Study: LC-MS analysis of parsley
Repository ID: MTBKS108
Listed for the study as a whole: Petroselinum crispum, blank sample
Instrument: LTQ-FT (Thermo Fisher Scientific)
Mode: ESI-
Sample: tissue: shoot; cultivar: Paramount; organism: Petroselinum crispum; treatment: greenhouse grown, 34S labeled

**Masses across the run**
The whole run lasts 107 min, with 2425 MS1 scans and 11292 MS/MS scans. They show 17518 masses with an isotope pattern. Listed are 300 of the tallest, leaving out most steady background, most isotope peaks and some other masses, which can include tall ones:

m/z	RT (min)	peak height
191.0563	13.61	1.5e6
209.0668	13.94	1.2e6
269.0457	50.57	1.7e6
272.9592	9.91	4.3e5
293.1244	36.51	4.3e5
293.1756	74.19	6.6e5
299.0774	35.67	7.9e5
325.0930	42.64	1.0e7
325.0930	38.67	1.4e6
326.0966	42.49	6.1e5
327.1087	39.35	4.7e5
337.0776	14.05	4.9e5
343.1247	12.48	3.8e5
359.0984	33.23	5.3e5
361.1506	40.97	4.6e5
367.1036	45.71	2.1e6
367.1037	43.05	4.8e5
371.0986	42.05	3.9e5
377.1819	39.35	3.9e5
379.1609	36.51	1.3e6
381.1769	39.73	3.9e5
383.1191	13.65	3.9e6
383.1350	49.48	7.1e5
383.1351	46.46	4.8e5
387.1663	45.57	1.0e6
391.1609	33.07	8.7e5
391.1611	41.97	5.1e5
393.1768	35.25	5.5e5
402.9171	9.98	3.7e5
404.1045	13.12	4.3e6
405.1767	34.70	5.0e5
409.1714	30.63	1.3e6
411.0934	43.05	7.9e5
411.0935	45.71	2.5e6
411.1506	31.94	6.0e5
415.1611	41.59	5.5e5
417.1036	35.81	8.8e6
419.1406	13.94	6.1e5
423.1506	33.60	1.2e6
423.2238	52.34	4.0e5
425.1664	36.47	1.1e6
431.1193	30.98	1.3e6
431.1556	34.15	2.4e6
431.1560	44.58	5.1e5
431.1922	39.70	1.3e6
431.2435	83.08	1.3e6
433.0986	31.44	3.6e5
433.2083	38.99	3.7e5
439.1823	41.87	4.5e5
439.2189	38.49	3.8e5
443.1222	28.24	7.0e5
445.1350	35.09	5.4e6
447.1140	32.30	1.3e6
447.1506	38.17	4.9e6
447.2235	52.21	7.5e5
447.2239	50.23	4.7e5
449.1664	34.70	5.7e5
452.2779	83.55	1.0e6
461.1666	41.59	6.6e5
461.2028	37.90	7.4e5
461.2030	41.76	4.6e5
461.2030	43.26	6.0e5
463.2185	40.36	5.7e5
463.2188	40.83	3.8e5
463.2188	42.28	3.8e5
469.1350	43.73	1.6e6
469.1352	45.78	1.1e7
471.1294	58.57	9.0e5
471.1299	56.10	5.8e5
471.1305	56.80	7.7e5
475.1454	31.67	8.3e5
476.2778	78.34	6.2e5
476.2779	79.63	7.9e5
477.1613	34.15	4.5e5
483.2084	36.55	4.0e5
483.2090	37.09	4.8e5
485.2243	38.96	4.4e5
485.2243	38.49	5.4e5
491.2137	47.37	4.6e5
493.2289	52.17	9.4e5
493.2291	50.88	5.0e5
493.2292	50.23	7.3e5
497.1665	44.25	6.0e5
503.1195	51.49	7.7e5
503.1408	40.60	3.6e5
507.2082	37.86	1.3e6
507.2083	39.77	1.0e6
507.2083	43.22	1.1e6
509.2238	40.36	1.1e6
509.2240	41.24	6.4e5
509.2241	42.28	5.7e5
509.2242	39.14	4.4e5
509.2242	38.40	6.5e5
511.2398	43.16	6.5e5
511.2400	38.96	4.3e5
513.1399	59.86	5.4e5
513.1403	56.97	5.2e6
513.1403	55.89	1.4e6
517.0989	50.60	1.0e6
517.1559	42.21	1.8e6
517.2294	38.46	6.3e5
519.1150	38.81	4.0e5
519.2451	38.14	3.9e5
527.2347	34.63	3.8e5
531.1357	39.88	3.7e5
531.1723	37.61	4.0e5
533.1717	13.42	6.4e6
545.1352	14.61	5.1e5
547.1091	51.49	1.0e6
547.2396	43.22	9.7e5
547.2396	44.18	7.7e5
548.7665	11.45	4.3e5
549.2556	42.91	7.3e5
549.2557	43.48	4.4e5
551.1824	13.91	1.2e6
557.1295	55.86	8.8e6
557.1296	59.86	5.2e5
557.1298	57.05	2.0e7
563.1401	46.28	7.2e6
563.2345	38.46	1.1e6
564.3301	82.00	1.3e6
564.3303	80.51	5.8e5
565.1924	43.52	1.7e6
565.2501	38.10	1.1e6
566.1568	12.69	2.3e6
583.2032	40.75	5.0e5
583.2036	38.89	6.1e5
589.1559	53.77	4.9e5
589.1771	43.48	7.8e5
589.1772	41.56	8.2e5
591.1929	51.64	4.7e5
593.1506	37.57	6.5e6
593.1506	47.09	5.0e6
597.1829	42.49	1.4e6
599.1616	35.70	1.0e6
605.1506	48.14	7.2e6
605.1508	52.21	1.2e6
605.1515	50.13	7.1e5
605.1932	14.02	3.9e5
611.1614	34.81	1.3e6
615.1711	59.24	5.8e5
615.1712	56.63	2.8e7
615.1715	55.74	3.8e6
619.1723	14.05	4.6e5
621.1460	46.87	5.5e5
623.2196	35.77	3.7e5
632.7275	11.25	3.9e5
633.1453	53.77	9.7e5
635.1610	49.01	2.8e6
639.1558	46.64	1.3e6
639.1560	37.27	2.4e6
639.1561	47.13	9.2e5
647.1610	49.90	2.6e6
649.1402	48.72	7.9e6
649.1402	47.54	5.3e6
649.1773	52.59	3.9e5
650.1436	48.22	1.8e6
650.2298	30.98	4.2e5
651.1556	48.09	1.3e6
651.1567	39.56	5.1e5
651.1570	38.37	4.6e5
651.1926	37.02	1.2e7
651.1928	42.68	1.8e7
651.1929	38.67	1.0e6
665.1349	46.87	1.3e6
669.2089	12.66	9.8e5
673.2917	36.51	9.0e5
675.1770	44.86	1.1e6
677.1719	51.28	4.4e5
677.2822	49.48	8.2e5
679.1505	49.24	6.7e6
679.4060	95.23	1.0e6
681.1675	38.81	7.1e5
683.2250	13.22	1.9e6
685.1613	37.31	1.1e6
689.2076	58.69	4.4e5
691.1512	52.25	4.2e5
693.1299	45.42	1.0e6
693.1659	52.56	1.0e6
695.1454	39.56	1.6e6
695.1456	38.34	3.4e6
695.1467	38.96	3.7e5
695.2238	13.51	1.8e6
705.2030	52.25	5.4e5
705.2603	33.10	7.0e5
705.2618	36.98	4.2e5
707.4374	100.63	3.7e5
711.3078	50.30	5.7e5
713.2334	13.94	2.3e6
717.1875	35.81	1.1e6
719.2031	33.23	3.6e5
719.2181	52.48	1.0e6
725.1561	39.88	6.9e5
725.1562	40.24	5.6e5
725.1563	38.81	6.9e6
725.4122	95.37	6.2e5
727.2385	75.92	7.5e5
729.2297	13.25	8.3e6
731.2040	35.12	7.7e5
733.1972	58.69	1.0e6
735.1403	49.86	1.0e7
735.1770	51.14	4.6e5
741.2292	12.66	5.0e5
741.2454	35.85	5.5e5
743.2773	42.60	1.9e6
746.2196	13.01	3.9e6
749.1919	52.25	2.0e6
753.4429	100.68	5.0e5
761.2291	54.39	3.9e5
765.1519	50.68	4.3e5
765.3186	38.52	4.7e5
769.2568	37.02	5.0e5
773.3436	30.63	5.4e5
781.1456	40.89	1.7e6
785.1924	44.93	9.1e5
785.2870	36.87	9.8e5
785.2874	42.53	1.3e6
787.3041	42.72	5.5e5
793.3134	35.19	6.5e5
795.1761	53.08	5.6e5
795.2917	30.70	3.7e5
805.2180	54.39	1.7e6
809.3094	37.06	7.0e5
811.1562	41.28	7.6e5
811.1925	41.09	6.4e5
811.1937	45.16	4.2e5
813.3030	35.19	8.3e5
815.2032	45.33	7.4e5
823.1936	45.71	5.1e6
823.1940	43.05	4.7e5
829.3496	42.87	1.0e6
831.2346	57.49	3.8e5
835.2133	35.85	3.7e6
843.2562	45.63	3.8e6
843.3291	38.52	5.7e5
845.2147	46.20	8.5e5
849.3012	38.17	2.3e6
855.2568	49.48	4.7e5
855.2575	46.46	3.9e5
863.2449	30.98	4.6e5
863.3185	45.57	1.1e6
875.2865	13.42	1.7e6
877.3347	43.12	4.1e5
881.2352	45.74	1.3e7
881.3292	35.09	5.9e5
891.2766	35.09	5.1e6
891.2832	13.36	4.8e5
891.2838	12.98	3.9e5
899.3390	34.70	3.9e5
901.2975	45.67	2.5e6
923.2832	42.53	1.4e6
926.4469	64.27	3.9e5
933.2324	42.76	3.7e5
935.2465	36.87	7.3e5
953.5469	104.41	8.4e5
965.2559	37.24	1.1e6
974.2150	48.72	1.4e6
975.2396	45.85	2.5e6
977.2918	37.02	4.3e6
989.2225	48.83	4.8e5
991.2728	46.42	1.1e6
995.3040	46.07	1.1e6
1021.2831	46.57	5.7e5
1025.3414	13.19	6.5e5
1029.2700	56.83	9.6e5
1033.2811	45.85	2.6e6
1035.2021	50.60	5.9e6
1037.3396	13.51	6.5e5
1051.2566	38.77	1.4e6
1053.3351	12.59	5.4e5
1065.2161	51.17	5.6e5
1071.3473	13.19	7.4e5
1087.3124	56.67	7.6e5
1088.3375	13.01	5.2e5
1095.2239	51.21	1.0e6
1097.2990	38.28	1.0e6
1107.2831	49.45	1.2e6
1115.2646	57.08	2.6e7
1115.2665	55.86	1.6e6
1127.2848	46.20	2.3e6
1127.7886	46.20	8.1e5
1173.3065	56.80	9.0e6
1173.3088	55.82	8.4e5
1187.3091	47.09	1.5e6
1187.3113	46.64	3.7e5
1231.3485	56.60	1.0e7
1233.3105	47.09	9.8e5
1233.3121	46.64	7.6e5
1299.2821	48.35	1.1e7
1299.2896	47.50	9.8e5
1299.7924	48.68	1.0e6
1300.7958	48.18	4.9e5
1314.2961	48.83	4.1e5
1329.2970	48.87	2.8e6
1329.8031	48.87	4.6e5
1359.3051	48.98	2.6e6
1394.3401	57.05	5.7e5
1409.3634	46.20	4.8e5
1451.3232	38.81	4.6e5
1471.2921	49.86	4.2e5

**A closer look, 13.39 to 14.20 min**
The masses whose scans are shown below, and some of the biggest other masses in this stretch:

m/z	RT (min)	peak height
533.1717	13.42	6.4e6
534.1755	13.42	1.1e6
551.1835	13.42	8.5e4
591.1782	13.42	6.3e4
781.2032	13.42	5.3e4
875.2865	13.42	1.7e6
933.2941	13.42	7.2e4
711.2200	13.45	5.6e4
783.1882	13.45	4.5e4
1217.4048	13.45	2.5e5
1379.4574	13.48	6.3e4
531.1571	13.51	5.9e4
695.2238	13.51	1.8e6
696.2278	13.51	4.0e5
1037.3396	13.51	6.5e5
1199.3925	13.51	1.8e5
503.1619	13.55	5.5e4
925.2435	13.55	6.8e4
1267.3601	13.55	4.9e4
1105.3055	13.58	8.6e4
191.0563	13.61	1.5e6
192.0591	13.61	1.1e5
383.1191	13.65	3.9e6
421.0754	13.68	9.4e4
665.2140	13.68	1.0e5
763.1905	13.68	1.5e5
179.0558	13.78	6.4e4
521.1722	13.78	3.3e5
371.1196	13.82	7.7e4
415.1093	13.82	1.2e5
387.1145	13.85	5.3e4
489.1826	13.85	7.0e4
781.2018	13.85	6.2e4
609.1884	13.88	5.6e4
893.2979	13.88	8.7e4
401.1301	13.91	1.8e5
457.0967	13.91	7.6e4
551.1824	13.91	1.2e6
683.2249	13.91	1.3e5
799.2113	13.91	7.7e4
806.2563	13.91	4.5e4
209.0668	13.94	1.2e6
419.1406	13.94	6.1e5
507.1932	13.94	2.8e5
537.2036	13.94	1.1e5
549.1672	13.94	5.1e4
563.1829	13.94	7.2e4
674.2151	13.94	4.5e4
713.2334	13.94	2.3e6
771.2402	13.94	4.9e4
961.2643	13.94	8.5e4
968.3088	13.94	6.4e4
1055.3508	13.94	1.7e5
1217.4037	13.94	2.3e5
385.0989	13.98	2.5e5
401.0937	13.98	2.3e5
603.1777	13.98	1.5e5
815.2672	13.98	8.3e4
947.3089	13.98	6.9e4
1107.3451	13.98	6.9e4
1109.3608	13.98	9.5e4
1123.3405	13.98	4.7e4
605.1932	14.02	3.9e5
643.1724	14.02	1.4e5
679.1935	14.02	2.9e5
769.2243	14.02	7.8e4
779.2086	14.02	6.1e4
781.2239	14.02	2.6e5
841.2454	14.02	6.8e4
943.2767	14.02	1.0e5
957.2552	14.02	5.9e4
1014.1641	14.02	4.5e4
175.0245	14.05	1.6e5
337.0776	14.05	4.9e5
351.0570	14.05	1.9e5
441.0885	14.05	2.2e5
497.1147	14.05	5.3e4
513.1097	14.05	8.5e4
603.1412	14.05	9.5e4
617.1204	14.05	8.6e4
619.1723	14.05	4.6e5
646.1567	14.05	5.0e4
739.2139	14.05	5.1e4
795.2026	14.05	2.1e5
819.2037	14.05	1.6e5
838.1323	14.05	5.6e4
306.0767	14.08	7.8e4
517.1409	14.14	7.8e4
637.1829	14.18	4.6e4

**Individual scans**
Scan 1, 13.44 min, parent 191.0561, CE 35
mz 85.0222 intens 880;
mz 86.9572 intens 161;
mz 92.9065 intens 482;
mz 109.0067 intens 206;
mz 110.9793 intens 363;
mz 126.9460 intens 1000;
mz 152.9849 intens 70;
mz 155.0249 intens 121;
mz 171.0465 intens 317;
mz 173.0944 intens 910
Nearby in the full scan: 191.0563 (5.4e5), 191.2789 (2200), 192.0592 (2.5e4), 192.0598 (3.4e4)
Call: Ion formula probably C7H11O6-. Much of the strong signal is not assigned to this ion.

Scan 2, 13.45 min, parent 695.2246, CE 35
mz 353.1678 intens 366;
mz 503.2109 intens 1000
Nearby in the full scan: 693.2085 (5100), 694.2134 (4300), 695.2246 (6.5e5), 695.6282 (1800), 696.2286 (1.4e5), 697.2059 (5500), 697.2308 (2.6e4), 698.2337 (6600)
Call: Ion formula probably C25H43O22-. A better scan would help confirm this.

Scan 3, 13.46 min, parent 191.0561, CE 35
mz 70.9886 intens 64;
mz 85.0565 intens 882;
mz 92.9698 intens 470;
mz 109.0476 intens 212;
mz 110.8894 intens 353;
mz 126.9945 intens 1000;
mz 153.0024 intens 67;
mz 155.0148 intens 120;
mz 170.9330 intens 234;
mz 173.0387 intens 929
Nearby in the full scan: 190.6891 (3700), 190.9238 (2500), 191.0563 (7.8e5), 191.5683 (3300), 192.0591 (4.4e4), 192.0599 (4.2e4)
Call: Ion formula probably C7H11O6-. A better scan would help confirm this. Much of the strong signal is not assigned to this ion.

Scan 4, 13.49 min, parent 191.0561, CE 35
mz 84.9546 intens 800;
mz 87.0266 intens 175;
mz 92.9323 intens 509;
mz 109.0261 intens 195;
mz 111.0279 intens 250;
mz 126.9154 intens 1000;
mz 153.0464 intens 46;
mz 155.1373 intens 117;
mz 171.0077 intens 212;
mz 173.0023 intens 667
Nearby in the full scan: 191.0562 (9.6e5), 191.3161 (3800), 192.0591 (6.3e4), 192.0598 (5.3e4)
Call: Ion formula probably C7H11O6-. Much of the strong signal is not assigned to this ion.

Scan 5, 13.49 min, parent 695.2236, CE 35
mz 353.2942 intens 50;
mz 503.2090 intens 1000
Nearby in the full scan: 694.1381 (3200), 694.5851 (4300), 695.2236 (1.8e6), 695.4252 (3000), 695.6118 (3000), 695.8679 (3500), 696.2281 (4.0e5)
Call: Ion formula probably C25H43O22-. A better scan would help confirm this.

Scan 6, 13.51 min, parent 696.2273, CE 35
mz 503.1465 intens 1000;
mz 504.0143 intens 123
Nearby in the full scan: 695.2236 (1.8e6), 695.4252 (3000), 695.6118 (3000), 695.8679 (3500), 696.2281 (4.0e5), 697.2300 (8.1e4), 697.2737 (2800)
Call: Ion formula probably C25H43O22-. The selected precursor is its M+1 isotope peak. Confidence 0.80.

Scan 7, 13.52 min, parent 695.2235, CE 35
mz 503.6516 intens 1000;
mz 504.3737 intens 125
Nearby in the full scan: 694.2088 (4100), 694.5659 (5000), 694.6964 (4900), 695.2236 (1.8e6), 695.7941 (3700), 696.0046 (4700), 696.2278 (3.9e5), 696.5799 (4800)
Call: Ion formula probably C25H43O22-. A better scan would help confirm this. Much of the strong signal is not assigned to this ion.

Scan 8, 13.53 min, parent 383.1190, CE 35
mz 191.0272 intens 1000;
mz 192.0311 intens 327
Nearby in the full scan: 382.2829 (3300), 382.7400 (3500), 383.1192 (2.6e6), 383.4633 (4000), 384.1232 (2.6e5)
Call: Ion formula probably C14H23O12-. A better scan would help confirm this. Much of the strong signal is not assigned to this ion.

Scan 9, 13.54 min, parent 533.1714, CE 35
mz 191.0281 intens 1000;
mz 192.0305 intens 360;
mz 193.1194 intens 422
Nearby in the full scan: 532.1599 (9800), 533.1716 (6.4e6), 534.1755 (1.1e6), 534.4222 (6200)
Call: Ion formula probably C19H33O17-. A better scan would help confirm this. Much of the strong signal is not assigned to this ion.

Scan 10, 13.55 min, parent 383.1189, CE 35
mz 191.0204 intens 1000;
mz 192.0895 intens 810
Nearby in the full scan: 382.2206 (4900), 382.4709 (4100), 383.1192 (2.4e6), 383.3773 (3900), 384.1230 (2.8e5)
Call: Ion formula probably C14H23O12-. A better scan would help confirm this. Confidence 0.89.
Peak assignments: m/z 191.0204 C6H7O7-

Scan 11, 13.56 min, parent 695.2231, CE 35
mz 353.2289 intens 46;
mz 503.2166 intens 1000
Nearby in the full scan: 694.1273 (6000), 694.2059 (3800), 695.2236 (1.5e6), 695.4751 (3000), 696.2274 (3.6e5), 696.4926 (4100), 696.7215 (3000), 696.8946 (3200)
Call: Ion formula probably C25H43O22-. A better scan would help confirm this.

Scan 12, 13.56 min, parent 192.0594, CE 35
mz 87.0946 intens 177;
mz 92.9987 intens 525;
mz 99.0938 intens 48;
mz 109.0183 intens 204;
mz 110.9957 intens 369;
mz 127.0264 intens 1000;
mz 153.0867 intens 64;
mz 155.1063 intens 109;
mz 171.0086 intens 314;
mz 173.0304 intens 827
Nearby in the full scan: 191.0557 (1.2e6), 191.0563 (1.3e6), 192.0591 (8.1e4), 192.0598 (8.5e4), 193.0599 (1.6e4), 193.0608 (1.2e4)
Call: The ion is C7H11O6-. The selected precursor is its M+1 isotope peak. The spectrum may be mixed.

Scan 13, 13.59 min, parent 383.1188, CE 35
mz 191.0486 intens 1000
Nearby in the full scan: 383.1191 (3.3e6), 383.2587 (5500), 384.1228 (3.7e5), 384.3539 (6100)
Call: Ion formula probably C14H23O12-. A better scan would help confirm this.

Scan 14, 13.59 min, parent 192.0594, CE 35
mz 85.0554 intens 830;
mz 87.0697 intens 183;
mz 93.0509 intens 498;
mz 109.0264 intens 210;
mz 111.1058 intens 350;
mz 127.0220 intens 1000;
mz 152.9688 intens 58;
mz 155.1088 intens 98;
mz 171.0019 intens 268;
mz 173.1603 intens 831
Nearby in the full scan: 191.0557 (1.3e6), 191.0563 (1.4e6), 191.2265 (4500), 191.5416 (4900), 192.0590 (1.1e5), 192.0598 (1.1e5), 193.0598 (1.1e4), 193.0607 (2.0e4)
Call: The ion is C7H11O6-. The selected precursor is its M+1 isotope peak. The spectrum may be mixed.

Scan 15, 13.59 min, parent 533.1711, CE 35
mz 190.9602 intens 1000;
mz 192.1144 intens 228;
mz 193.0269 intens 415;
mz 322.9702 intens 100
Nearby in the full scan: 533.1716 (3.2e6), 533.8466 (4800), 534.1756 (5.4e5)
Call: Ion formula probably C19H33O17-. A better scan would help confirm this. Much of the strong signal is not assigned to this ion.

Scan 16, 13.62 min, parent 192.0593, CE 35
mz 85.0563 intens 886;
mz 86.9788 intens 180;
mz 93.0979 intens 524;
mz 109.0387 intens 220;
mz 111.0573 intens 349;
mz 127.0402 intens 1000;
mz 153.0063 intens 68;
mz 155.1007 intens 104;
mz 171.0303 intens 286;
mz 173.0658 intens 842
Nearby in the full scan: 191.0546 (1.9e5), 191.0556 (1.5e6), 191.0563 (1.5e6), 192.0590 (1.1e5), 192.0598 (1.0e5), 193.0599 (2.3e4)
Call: The ion is C7H11O6-. The selected precursor is its M+1 isotope peak. The spectrum may be mixed.

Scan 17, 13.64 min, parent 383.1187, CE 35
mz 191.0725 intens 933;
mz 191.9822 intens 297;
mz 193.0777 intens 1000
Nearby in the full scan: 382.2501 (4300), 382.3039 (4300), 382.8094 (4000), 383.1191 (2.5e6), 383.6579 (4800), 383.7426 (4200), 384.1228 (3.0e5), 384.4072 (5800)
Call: Ion formula probably C14H23O12-. A better scan would help confirm this. Much of the strong signal is not assigned to this ion.

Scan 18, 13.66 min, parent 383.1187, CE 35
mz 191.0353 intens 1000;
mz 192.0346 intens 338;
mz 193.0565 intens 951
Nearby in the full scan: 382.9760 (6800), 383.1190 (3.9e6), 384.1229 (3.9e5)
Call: Ion formula probably C14H23O12-. A better scan would help confirm this.

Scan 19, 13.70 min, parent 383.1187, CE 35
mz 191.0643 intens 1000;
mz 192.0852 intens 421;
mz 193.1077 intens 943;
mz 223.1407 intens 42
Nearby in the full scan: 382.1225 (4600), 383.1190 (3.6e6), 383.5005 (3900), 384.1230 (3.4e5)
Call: Ion formula probably C14H23O12-. A better scan would help confirm this. Much of the strong signal is not assigned to this ion.

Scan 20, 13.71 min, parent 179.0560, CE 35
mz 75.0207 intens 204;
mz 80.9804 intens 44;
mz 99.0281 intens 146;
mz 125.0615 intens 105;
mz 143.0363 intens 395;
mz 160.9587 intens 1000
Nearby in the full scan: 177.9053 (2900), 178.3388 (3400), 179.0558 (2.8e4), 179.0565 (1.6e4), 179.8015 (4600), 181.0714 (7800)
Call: Ion formula probably C6H11O6-. Much of the strong signal is not assigned to this ion.

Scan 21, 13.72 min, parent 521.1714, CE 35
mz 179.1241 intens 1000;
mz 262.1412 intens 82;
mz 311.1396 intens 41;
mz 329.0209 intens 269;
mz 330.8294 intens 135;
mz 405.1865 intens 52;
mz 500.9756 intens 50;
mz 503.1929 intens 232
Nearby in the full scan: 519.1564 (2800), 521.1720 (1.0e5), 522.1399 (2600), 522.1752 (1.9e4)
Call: Ranked ion formulas (unconfirmed): C29H27F2N2O3S-, score 0.39.

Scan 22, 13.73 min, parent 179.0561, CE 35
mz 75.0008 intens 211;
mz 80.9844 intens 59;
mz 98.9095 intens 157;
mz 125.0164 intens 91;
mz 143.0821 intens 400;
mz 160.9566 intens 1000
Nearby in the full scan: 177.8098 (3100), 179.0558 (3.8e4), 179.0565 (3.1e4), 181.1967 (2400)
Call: Ion formula probably C6H11O6-. Much of the strong signal is not assigned to this ion.

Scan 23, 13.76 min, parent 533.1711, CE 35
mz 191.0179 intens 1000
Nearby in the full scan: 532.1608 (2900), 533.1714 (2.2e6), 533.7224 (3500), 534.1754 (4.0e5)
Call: Ion formula probably C19H33O17-. A better scan would help confirm this.

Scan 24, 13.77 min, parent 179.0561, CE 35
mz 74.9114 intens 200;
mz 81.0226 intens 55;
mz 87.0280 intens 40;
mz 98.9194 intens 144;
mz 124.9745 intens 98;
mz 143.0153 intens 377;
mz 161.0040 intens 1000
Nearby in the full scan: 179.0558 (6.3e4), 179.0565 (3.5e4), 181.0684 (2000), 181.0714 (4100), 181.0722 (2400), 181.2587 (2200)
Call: Ion formula probably C6H11O6-. Much of the strong signal is not assigned to this ion.

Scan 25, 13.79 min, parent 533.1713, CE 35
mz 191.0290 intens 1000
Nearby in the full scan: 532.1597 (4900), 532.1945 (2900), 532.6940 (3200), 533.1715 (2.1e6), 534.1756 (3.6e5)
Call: Ion formula probably C19H33O17-. A better scan would help confirm this. Much of the strong signal is not assigned to this ion.

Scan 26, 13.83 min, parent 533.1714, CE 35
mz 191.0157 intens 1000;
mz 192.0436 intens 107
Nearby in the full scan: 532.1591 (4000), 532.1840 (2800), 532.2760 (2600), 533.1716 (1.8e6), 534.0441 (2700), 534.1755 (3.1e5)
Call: Ion formula probably C19H33O17-. A better scan would help confirm this.

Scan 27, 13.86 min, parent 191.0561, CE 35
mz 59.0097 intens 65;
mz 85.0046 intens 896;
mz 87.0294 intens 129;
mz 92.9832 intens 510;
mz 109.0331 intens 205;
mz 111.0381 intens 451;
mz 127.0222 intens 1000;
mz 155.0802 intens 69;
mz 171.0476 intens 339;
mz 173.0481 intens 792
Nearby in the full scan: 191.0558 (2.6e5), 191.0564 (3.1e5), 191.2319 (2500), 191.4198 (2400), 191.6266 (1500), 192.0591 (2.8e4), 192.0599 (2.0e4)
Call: Likely formula C7H12O6 ([M-H]-, ion C7H11O6-). Much of the strong signal is not assigned to this ion. The spectrum may be mixed.

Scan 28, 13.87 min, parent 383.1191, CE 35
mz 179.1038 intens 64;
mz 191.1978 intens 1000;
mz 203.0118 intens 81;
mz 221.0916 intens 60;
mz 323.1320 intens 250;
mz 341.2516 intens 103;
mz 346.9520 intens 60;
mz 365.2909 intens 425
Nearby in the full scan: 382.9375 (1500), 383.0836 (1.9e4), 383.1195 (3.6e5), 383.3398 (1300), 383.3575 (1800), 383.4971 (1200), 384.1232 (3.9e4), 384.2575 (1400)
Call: Ion formula probably C14H23O12-. A better scan would help confirm this. Much of the strong signal is not assigned to this ion.

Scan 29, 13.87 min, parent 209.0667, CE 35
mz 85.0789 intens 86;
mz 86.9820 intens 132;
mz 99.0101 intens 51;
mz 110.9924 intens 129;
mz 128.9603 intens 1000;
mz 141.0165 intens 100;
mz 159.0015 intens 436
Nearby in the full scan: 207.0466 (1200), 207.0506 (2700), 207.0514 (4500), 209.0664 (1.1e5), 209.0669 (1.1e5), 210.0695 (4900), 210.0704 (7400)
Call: The ion is C7H13O7-. A better scan would help confirm this. Much of the strong signal is not assigned to this ion. The spectrum may be mixed.

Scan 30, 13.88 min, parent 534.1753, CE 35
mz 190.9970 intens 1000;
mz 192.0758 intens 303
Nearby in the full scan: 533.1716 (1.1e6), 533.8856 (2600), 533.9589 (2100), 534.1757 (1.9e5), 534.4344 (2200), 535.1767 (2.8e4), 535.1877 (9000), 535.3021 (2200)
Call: Ion formula probably C19H33O17-. The selected precursor is its M+1 isotope peak.

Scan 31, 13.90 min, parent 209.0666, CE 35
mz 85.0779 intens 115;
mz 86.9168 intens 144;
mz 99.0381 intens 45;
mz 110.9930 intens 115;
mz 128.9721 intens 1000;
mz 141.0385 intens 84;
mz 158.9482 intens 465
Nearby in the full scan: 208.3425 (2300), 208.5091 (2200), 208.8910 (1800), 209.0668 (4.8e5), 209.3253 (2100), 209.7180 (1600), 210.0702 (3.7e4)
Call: The ion is C7H13O7-. A better scan would help confirm this. Much of the strong signal is not assigned to this ion.

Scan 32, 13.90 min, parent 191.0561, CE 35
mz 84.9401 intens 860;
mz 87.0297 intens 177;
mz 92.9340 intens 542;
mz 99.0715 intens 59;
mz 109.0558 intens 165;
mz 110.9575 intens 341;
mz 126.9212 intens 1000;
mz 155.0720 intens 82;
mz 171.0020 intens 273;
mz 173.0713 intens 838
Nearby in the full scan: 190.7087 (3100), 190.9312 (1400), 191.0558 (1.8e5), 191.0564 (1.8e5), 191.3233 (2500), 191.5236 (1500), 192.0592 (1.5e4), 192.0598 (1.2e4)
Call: Ion formula probably C7H11O6-. A better scan would help confirm this. Much of the strong signal is not assigned to this ion. The spectrum may be mixed.

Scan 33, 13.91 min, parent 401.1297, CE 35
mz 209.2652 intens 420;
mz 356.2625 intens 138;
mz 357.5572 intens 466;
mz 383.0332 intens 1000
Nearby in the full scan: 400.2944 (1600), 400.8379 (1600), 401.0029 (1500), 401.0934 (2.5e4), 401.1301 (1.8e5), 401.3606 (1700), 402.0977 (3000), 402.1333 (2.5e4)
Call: Ion formula probably C14H25O13-. A better scan would help confirm this. Much of the strong signal is not assigned to this ion.

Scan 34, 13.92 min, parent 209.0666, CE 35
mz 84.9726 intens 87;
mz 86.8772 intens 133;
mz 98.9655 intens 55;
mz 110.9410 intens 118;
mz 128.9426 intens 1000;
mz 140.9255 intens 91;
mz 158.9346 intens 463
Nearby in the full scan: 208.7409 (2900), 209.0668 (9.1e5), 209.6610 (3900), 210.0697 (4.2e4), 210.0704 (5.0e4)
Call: The ion is C7H13O7-. A better scan would help confirm this. Much of the strong signal is not assigned to this ion.

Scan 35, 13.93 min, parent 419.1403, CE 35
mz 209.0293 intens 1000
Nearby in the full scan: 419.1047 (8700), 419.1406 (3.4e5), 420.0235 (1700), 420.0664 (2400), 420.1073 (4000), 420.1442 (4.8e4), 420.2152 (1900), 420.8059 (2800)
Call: The ion is C14H27O14-. This ion alone may not settle the call.

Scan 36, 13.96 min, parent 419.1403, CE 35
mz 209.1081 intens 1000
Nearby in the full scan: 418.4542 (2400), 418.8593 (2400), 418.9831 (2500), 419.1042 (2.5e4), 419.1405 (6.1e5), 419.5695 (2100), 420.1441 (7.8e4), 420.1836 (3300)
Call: Ion formula probably C14H27O14-. This ion alone may not settle the call. Much of the strong signal is not assigned to this ion.

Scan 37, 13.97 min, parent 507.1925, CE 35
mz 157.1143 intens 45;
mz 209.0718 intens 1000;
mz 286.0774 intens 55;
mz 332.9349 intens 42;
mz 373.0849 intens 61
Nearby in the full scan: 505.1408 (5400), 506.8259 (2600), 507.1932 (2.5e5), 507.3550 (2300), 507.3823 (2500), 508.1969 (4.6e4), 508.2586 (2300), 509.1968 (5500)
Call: Ranked ion formulas (unconfirmed): C26H30F3N2O3S-, score 0.54. The first would be C26H31F3N2O3S as [M-H]-. Assuming C26H30F3N2O3S-: assigned product ions: 373.0849 C16H16F3N2O3S-, 209.0718 C13H9N2O-, 157.1143 C8H14FN2-.

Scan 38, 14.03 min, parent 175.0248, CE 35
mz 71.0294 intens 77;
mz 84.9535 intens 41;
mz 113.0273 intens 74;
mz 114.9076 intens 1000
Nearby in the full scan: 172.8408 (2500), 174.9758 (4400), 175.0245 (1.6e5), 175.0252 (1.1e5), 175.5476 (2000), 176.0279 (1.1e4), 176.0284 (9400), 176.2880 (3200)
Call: Ion formula probably C6H7O6-. A better scan would help confirm this. Much of the strong signal is not assigned to this ion.

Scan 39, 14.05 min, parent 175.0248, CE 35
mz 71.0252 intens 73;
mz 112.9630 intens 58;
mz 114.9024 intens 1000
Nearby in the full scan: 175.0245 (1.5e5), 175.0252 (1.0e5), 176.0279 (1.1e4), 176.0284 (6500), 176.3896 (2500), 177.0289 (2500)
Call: Ion formula probably C6H7O6-. Much of the strong signal is not assigned to this ion.

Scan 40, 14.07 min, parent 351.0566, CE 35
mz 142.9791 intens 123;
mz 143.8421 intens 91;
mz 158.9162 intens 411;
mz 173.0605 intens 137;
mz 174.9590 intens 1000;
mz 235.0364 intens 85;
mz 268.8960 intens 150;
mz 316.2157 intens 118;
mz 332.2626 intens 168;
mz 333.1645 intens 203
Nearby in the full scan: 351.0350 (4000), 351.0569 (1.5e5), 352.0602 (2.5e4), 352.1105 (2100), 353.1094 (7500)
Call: Likely inorganic or metal-containing ion. Confidence 0.65.

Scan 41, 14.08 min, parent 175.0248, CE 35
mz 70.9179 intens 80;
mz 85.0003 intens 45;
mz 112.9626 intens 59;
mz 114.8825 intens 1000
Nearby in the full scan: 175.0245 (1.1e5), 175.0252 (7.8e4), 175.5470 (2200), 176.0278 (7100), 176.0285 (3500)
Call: Ion formula probably C6H7O6-. A better scan would help confirm this. Much of the strong signal is not assigned to this ion.

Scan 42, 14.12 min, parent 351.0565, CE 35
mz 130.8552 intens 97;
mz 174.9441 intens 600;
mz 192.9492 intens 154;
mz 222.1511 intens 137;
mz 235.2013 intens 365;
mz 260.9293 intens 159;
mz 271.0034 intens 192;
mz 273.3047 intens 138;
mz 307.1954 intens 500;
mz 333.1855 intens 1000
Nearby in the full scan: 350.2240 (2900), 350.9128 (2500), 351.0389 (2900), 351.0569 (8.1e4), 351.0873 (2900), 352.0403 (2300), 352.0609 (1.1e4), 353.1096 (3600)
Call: The ion is C12H15O12-. This ion alone may not settle the call. Much of the strong signal is not assigned to this ion.

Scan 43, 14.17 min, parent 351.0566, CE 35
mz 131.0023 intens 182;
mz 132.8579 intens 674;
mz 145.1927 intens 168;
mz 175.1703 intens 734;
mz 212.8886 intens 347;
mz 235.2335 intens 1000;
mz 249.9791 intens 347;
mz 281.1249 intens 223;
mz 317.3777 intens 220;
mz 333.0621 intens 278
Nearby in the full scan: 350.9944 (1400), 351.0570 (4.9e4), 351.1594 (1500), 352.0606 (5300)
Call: Ion formula probably C12H15O12-. This ion alone may not settle the call. Much of the strong signal is not assigned to this ion.

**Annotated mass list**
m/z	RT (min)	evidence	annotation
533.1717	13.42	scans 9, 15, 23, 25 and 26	tentatively C19H33O17- (the spectrum may be mixed)
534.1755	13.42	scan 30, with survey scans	probably an isotope peak of 533.1717
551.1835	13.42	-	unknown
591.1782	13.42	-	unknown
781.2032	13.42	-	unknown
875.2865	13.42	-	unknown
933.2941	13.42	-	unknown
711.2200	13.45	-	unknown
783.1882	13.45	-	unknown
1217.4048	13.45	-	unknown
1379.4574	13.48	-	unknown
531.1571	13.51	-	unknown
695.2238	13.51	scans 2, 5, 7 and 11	tentatively C25H43O22-
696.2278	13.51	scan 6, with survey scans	probably an isotope peak of 695.2238
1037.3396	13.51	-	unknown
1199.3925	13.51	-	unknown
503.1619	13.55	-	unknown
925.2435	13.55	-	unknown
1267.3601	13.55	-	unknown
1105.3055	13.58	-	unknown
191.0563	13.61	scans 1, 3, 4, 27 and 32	probably C7H12O6 [M-H]- (the spectrum may be mixed)
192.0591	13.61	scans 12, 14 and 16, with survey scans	probably an isotope peak of 191.0556
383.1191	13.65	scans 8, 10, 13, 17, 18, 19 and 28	tentatively C14H23O12- (the spectrum may be mixed)
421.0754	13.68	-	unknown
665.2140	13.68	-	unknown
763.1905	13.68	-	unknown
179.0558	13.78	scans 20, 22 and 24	tentatively C6H11O6- (the spectrum may be mixed)
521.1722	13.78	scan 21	unknown
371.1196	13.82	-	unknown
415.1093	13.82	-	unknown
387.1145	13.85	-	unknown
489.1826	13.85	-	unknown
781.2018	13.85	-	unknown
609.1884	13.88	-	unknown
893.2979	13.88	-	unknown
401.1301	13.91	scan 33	tentatively C14H25O13- (the spectrum may be mixed)
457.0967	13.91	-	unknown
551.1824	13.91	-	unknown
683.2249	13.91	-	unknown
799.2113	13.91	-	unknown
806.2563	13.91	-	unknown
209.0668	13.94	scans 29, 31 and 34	probably C7H13O7- (the spectrum may be mixed)
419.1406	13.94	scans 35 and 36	probably C14H27O14-
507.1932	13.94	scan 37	unknown
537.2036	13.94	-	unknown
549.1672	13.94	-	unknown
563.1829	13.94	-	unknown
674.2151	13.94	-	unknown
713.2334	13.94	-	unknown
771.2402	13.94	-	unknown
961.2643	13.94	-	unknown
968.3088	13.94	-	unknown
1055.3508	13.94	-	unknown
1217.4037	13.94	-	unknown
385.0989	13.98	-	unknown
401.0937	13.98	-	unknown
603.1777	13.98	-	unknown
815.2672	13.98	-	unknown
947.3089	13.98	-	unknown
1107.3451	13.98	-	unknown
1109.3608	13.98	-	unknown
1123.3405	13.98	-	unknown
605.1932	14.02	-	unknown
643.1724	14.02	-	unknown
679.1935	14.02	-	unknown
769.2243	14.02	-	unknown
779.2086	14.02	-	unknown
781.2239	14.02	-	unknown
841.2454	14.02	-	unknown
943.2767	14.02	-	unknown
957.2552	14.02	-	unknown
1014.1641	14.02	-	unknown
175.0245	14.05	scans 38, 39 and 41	tentatively C6H7O6- (the spectrum may be mixed)
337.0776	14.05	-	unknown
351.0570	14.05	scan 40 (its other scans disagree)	probably an inorganic or metal-containing ion
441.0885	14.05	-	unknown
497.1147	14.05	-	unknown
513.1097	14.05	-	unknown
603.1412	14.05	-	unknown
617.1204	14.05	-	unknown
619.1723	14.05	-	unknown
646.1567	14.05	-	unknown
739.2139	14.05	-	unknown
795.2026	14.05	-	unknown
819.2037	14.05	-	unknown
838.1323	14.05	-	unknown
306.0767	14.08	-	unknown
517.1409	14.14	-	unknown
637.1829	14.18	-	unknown